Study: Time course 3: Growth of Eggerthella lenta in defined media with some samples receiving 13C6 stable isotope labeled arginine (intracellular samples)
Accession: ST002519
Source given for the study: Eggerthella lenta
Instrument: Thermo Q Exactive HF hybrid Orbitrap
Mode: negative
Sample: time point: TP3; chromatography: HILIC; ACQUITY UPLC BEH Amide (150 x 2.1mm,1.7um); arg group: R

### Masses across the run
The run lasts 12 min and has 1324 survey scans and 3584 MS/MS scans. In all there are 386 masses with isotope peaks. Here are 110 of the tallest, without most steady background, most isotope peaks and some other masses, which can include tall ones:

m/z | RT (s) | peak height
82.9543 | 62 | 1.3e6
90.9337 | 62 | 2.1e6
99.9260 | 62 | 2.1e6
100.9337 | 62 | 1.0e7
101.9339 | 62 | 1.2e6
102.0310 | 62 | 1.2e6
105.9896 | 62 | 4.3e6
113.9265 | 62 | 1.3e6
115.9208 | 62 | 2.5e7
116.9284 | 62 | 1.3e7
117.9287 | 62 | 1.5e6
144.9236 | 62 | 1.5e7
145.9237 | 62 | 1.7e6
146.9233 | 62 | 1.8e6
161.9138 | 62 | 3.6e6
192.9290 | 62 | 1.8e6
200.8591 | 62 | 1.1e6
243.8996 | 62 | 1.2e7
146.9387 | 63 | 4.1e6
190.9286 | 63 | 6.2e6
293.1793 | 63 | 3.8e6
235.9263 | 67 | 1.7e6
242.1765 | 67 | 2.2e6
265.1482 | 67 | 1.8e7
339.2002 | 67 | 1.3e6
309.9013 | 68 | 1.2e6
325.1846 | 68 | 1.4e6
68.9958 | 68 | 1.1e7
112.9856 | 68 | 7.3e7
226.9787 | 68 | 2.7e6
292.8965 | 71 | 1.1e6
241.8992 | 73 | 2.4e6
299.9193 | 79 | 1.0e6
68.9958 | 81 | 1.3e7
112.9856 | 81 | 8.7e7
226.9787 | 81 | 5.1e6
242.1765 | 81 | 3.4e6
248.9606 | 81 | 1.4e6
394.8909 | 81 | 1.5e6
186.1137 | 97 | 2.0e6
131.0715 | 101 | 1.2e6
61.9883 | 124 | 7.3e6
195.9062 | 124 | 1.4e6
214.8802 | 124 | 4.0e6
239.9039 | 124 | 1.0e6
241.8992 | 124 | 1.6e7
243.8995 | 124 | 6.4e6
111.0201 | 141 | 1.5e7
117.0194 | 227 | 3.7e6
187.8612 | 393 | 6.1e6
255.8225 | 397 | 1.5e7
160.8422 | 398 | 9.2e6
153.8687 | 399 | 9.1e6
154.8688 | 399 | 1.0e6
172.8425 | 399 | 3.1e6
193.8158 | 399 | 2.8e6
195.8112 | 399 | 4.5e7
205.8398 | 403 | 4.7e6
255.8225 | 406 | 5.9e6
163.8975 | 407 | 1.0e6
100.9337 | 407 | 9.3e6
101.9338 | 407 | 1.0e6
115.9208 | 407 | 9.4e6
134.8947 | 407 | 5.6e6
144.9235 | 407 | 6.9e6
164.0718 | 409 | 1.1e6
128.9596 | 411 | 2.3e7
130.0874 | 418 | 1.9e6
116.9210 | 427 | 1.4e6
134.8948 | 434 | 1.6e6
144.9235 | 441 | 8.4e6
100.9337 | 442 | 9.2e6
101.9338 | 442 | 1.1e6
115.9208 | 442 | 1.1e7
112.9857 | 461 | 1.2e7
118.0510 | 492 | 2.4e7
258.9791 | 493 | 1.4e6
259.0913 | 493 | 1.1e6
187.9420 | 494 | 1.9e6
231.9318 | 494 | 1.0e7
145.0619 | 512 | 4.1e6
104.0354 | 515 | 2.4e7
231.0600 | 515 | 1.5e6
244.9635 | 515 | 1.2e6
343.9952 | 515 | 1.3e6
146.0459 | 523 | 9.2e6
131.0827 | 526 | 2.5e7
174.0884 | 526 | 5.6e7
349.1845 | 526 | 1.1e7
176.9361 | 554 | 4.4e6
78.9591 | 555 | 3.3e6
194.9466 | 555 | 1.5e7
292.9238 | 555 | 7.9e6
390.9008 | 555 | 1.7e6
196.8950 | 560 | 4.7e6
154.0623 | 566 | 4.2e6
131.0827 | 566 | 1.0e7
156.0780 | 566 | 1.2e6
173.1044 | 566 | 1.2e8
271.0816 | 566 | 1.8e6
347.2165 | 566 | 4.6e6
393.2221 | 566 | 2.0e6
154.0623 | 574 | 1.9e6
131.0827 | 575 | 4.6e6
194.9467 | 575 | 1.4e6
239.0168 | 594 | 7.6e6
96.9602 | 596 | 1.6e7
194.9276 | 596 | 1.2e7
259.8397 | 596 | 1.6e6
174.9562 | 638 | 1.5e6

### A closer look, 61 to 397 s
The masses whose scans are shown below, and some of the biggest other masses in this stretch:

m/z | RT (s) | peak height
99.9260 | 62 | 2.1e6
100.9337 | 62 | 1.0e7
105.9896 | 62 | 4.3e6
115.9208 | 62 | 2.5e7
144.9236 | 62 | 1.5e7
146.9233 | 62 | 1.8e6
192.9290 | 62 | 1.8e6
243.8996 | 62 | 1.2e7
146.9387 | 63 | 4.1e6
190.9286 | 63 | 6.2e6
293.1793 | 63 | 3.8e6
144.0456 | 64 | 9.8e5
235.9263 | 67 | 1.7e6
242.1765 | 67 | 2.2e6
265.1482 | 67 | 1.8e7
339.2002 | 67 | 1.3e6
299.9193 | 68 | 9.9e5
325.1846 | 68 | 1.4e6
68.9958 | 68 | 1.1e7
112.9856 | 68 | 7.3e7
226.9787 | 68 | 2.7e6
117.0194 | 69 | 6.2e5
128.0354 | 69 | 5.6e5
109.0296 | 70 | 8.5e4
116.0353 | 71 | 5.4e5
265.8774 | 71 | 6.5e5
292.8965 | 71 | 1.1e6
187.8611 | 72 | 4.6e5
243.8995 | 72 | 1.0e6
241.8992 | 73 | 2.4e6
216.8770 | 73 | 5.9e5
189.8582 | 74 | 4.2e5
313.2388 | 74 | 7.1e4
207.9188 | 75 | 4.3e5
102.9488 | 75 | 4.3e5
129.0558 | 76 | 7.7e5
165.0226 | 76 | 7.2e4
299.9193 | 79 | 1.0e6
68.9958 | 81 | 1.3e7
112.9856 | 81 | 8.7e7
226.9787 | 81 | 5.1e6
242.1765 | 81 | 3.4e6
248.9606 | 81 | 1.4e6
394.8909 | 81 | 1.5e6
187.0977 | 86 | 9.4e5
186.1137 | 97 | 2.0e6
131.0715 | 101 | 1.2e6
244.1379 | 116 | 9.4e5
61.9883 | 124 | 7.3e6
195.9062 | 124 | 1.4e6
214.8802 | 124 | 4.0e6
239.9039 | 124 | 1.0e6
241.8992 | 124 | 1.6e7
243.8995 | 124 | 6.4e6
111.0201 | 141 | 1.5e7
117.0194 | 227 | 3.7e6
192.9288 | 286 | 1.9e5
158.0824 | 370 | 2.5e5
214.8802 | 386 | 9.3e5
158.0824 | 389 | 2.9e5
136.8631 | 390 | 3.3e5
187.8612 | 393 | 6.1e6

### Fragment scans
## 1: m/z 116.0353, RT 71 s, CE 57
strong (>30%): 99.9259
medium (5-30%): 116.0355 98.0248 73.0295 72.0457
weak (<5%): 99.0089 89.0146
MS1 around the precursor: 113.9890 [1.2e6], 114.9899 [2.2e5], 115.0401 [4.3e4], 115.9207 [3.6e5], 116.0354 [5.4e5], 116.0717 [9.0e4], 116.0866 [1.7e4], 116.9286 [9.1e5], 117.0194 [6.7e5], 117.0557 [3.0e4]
The ion is C4H6NO3-. Much of the strong signal is not assigned to this ion.

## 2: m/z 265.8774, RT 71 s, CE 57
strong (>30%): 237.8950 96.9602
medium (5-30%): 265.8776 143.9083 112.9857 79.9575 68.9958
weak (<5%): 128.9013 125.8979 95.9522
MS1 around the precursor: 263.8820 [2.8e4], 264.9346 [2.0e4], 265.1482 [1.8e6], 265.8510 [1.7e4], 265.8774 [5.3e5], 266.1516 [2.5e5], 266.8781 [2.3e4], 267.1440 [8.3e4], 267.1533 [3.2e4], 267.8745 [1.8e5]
Likely inorganic or metal-containing ion. Estimated probability 0.80. The spectrum may be mixed.

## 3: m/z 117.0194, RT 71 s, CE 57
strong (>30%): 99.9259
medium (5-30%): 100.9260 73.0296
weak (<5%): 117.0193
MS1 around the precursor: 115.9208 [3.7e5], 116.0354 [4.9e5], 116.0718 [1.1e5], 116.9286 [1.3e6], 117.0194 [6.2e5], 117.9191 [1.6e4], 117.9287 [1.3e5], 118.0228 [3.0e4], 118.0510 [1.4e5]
The ion is C4H5O4-. The spectrum may be mixed.

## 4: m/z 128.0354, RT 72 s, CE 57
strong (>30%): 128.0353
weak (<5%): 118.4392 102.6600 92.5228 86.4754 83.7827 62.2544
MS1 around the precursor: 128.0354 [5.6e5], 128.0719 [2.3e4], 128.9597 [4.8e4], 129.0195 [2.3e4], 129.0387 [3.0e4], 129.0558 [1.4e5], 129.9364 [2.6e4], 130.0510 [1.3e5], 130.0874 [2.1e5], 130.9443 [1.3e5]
The ion is C5H6NO3-. This scan alone may not settle the call.

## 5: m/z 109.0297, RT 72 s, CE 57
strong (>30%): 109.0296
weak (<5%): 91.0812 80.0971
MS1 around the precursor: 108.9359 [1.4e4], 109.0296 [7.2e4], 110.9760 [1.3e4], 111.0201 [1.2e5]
The ion is C6H5O2-. This scan alone may not settle the call.

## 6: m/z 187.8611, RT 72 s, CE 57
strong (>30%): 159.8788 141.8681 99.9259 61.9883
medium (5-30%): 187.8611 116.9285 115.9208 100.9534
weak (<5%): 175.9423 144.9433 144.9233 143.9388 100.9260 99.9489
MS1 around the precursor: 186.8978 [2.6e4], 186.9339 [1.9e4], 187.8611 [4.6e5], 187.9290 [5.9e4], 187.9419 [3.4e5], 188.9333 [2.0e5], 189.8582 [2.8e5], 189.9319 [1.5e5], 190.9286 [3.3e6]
Likely inorganic or metal-containing ion. Estimated probability 0.80.

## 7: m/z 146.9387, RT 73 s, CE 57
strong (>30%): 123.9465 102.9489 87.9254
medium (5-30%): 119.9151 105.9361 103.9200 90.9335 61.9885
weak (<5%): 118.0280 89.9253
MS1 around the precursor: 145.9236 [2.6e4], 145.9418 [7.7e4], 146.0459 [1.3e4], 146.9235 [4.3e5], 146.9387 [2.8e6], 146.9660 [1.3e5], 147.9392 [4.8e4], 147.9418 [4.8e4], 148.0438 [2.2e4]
Likely inorganic or metal-containing ion. Estimated probability 0.80.

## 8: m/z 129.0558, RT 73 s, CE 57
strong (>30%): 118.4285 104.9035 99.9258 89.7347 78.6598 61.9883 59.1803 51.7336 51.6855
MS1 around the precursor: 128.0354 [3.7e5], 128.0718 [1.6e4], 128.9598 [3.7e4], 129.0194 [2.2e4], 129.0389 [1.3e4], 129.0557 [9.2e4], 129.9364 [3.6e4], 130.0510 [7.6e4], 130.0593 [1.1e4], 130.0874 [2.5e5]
Ion formula probably C6H9O3-. Much of the strong signal is not assigned to this ion.

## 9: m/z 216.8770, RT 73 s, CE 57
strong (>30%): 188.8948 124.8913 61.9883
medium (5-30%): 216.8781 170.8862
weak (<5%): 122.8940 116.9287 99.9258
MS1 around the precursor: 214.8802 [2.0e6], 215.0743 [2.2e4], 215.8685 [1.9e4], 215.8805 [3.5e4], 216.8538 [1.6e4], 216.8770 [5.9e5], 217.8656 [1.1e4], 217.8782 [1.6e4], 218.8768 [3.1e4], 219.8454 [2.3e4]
Likely inorganic or metal-containing ion. Estimated probability 0.80.

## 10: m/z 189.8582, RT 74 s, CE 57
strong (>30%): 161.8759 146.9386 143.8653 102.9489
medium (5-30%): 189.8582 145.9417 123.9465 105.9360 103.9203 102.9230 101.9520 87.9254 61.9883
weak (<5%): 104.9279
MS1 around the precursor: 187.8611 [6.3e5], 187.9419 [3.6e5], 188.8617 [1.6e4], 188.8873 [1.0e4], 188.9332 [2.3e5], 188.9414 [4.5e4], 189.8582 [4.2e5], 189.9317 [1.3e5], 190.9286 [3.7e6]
Likely inorganic or metal-containing ion. Estimated probability 0.80.

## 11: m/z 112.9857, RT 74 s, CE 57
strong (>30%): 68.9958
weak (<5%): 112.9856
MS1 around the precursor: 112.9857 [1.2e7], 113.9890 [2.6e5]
Likely Trifluoroacetic acid, O=C(O)C(F)(F)F (C2HF3O2, [M-H]-). Estimated probability 0.72. Class: Carboxylic acids and derivatives. This scan alone may not settle the call.
Candidates for C2HF3O2 [M-H]-, with the chance of each:
  Trifluoroacetic acid, O=C(O)C(F)(F)F: 72%
  something else: 28%
Peak formulas, by exact mass:
  m/z 112.9856 C2F3O2- precursor
  m/z 68.9958 CF3- (CO2 lost)

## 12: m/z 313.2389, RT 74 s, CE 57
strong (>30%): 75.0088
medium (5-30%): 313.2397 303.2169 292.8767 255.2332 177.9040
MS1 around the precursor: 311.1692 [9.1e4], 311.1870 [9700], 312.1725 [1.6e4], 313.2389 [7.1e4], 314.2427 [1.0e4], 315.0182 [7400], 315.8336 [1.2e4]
Ion C18H33O4-, likely [M-H]- of C18H34O4; structure open. Estimated probability 0.79.
Candidates for C18H34O4 [M-H]-, with the chance of each:
  2-hexadecanoyloxyacetic acid, CCCCCCCCCCCCCCCC(=O)OCC(=O)O: 16%
  something else: 84%
Peak formulas, by exact mass:
  m/z 313.2397 C18H33O4- precursor
  m/z 255.2332 C16H31O2- (C2H2O2 lost)
  m/z 75.0088 C2H3O3-

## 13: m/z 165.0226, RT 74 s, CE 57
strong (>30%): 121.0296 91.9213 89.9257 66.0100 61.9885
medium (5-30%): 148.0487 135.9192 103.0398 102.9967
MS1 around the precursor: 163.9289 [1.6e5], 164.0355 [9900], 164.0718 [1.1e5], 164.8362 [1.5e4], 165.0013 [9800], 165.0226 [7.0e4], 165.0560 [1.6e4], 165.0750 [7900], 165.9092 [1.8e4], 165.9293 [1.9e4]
Likely inorganic or metal-containing ion. This scan alone may not settle the call. Estimated probability 0.78.

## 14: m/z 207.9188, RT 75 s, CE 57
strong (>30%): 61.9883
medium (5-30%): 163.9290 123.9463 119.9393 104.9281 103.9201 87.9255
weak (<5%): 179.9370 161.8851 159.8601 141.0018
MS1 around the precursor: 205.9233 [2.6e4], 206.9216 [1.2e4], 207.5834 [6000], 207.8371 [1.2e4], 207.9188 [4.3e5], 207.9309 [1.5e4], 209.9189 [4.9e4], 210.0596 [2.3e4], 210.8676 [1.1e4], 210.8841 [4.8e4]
Likely inorganic or metal-containing ion. Estimated probability 0.80.

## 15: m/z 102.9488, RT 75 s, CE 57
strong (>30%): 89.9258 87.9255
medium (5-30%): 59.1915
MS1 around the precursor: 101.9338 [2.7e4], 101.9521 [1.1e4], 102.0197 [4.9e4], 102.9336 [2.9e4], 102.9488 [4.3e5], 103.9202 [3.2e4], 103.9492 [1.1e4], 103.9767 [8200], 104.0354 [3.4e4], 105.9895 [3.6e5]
Likely inorganic or metal-containing ion. This scan alone may not settle the call. Estimated probability 0.78.

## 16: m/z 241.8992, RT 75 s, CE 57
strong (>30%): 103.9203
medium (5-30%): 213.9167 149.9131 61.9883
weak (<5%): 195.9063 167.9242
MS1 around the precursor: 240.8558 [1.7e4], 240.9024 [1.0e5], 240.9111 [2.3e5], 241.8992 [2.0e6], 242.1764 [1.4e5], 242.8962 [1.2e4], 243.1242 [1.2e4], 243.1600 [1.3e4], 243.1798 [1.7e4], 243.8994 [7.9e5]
Likely inorganic or metal-containing ion. Estimated probability 0.80.

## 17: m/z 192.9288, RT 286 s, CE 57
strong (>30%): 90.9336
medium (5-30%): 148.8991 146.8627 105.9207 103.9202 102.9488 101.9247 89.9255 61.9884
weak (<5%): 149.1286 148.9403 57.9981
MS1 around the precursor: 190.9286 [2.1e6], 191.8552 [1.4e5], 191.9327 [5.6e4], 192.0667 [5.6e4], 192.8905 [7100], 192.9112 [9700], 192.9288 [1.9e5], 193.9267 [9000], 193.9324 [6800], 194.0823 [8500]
Likely inorganic or metal-containing ion. Estimated probability 0.80.

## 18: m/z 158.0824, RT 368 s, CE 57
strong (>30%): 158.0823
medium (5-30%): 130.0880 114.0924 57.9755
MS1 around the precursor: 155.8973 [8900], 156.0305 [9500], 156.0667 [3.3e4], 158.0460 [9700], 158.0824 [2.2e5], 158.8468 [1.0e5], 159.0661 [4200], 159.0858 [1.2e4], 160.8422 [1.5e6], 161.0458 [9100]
Ion C7H12NO3-, likely [M-H]- of C7H13NO3; structure open. Estimated probability 0.87.
Peak formulas, by exact mass:
  m/z 158.0823 C7H12NO3- precursor
  m/z 130.0880 C6H12NO2- (CO lost)
  m/z 114.0924 C6H12NO- (CO2 lost)

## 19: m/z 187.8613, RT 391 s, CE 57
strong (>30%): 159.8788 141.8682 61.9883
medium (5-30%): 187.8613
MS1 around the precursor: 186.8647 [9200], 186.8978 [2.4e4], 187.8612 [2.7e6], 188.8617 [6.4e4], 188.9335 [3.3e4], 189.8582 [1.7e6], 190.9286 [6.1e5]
Likely inorganic or metal-containing ion. Estimated probability 0.80.

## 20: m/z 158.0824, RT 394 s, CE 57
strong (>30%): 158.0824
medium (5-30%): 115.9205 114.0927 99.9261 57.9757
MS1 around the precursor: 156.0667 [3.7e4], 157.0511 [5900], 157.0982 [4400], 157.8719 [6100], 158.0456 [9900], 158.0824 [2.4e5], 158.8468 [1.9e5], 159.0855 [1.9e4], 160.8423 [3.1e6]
Ion C7H12NO3-, likely [M-H]- of C7H13NO3; structure open.

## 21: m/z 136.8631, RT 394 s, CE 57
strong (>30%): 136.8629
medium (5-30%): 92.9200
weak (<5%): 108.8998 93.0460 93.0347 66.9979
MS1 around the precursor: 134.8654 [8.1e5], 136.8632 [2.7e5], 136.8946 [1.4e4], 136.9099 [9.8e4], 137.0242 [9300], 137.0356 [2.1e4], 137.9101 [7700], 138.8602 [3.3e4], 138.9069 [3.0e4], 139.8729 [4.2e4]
Likely inorganic or metal-containing ion. This scan alone may not settle the call. Estimated probability 0.78.

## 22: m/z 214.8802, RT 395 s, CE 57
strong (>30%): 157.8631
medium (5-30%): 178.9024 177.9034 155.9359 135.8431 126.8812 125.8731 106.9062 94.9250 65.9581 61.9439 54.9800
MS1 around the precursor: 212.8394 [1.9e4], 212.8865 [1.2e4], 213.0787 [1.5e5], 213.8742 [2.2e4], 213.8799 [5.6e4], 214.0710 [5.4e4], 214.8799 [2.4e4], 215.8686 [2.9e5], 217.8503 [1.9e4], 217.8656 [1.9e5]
Likely inorganic or metal-containing ion. Estimated probability 0.65.

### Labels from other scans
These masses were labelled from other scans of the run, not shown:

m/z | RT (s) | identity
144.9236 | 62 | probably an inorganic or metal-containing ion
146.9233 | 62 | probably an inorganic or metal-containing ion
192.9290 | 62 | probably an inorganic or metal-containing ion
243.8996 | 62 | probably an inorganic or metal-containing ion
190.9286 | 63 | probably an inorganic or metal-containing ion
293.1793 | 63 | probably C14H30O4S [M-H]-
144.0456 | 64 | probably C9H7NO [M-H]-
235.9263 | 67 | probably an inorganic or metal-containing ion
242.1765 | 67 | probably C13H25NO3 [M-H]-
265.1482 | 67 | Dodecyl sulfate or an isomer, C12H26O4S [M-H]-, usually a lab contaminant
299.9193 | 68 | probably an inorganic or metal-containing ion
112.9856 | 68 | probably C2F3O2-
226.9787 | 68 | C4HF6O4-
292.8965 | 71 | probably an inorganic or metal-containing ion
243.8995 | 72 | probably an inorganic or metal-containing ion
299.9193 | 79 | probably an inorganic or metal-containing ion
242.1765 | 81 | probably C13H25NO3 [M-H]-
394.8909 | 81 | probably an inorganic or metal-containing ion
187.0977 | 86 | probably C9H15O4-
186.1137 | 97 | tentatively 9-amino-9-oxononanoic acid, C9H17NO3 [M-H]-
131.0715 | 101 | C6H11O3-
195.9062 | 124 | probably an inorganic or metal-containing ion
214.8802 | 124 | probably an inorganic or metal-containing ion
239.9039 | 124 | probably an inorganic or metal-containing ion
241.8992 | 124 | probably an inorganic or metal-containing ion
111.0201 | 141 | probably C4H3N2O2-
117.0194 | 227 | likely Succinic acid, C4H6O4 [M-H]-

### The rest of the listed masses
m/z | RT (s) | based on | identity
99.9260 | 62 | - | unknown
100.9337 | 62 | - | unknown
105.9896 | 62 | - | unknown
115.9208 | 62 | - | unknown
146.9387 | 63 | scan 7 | probably an inorganic or metal-containing ion
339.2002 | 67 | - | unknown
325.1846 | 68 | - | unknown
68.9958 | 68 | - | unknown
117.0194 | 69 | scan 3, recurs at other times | probably C4H5O4- (the spectrum may be mixed) (perhaps background, or a peak's tail)
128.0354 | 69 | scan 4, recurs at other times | probably C5H6NO3- (perhaps background, or a peak's tail)
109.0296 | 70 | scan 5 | probably C6H5O2-
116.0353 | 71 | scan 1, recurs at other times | probably C4H6NO3- (the spectrum may be mixed) (perhaps background, or a peak's tail)
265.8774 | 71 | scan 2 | probably an inorganic or metal-containing ion
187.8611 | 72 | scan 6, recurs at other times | probably an inorganic or metal-containing ion (perhaps background, or a peak's tail)
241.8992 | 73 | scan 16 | probably an inorganic or metal-containing ion
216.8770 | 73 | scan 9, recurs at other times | probably an inorganic or metal-containing ion (perhaps background, or a peak's tail)
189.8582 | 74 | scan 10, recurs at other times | probably an inorganic or metal-containing ion (perhaps background, or a peak's tail)
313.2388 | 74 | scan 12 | probably C18H34O4 [M-H]-
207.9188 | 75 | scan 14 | probably an inorganic or metal-containing ion
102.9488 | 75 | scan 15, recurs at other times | probably an inorganic or metal-containing ion (perhaps background, or a peak's tail)
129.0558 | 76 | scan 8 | tentatively C6H9O3- (the spectrum may be mixed)
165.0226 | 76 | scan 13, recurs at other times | probably an inorganic or metal-containing ion (perhaps background, or a peak's tail)
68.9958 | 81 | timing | probably an in-source fragment of the molecule that gives 112.9856 (likely Trifluoroacetic acid), usually a lab contaminant
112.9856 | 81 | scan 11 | likely Trifluoroacetic acid, C2HF3O2 [M-H]-, usually a lab contaminant
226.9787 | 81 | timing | probably [2M-H]- of the molecule that gives 112.9856 (likely Trifluoroacetic acid), usually a lab contaminant
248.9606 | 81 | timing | probably [2M+Na-2H]- of the molecule that gives 112.9856 (likely Trifluoroacetic acid), usually a lab contaminant
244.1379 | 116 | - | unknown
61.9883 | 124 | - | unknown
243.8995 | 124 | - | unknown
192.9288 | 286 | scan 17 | probably an inorganic or metal-containing ion
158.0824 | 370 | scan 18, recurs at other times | probably C7H13NO3 [M-H]- (perhaps background, or a peak's tail)
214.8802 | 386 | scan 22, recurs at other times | probably an inorganic or metal-containing ion (perhaps background, or a peak's tail)
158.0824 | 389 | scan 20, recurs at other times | probably C7H13NO3 [M-H]- (perhaps background, or a peak's tail)
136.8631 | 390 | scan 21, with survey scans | probably an isotope peak of 134.8654
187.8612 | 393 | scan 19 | probably an inorganic or metal-containing ion

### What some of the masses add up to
- At 81 s, 4 masses probably come from one molecule, likely Trifluoroacetic acid (C2HF3O2), usually a lab contaminant: 112.9856 [M-H]-, 226.9787 [2M-H]-, 248.9606 [2M+Na-2H]- and 68.9958 fragment.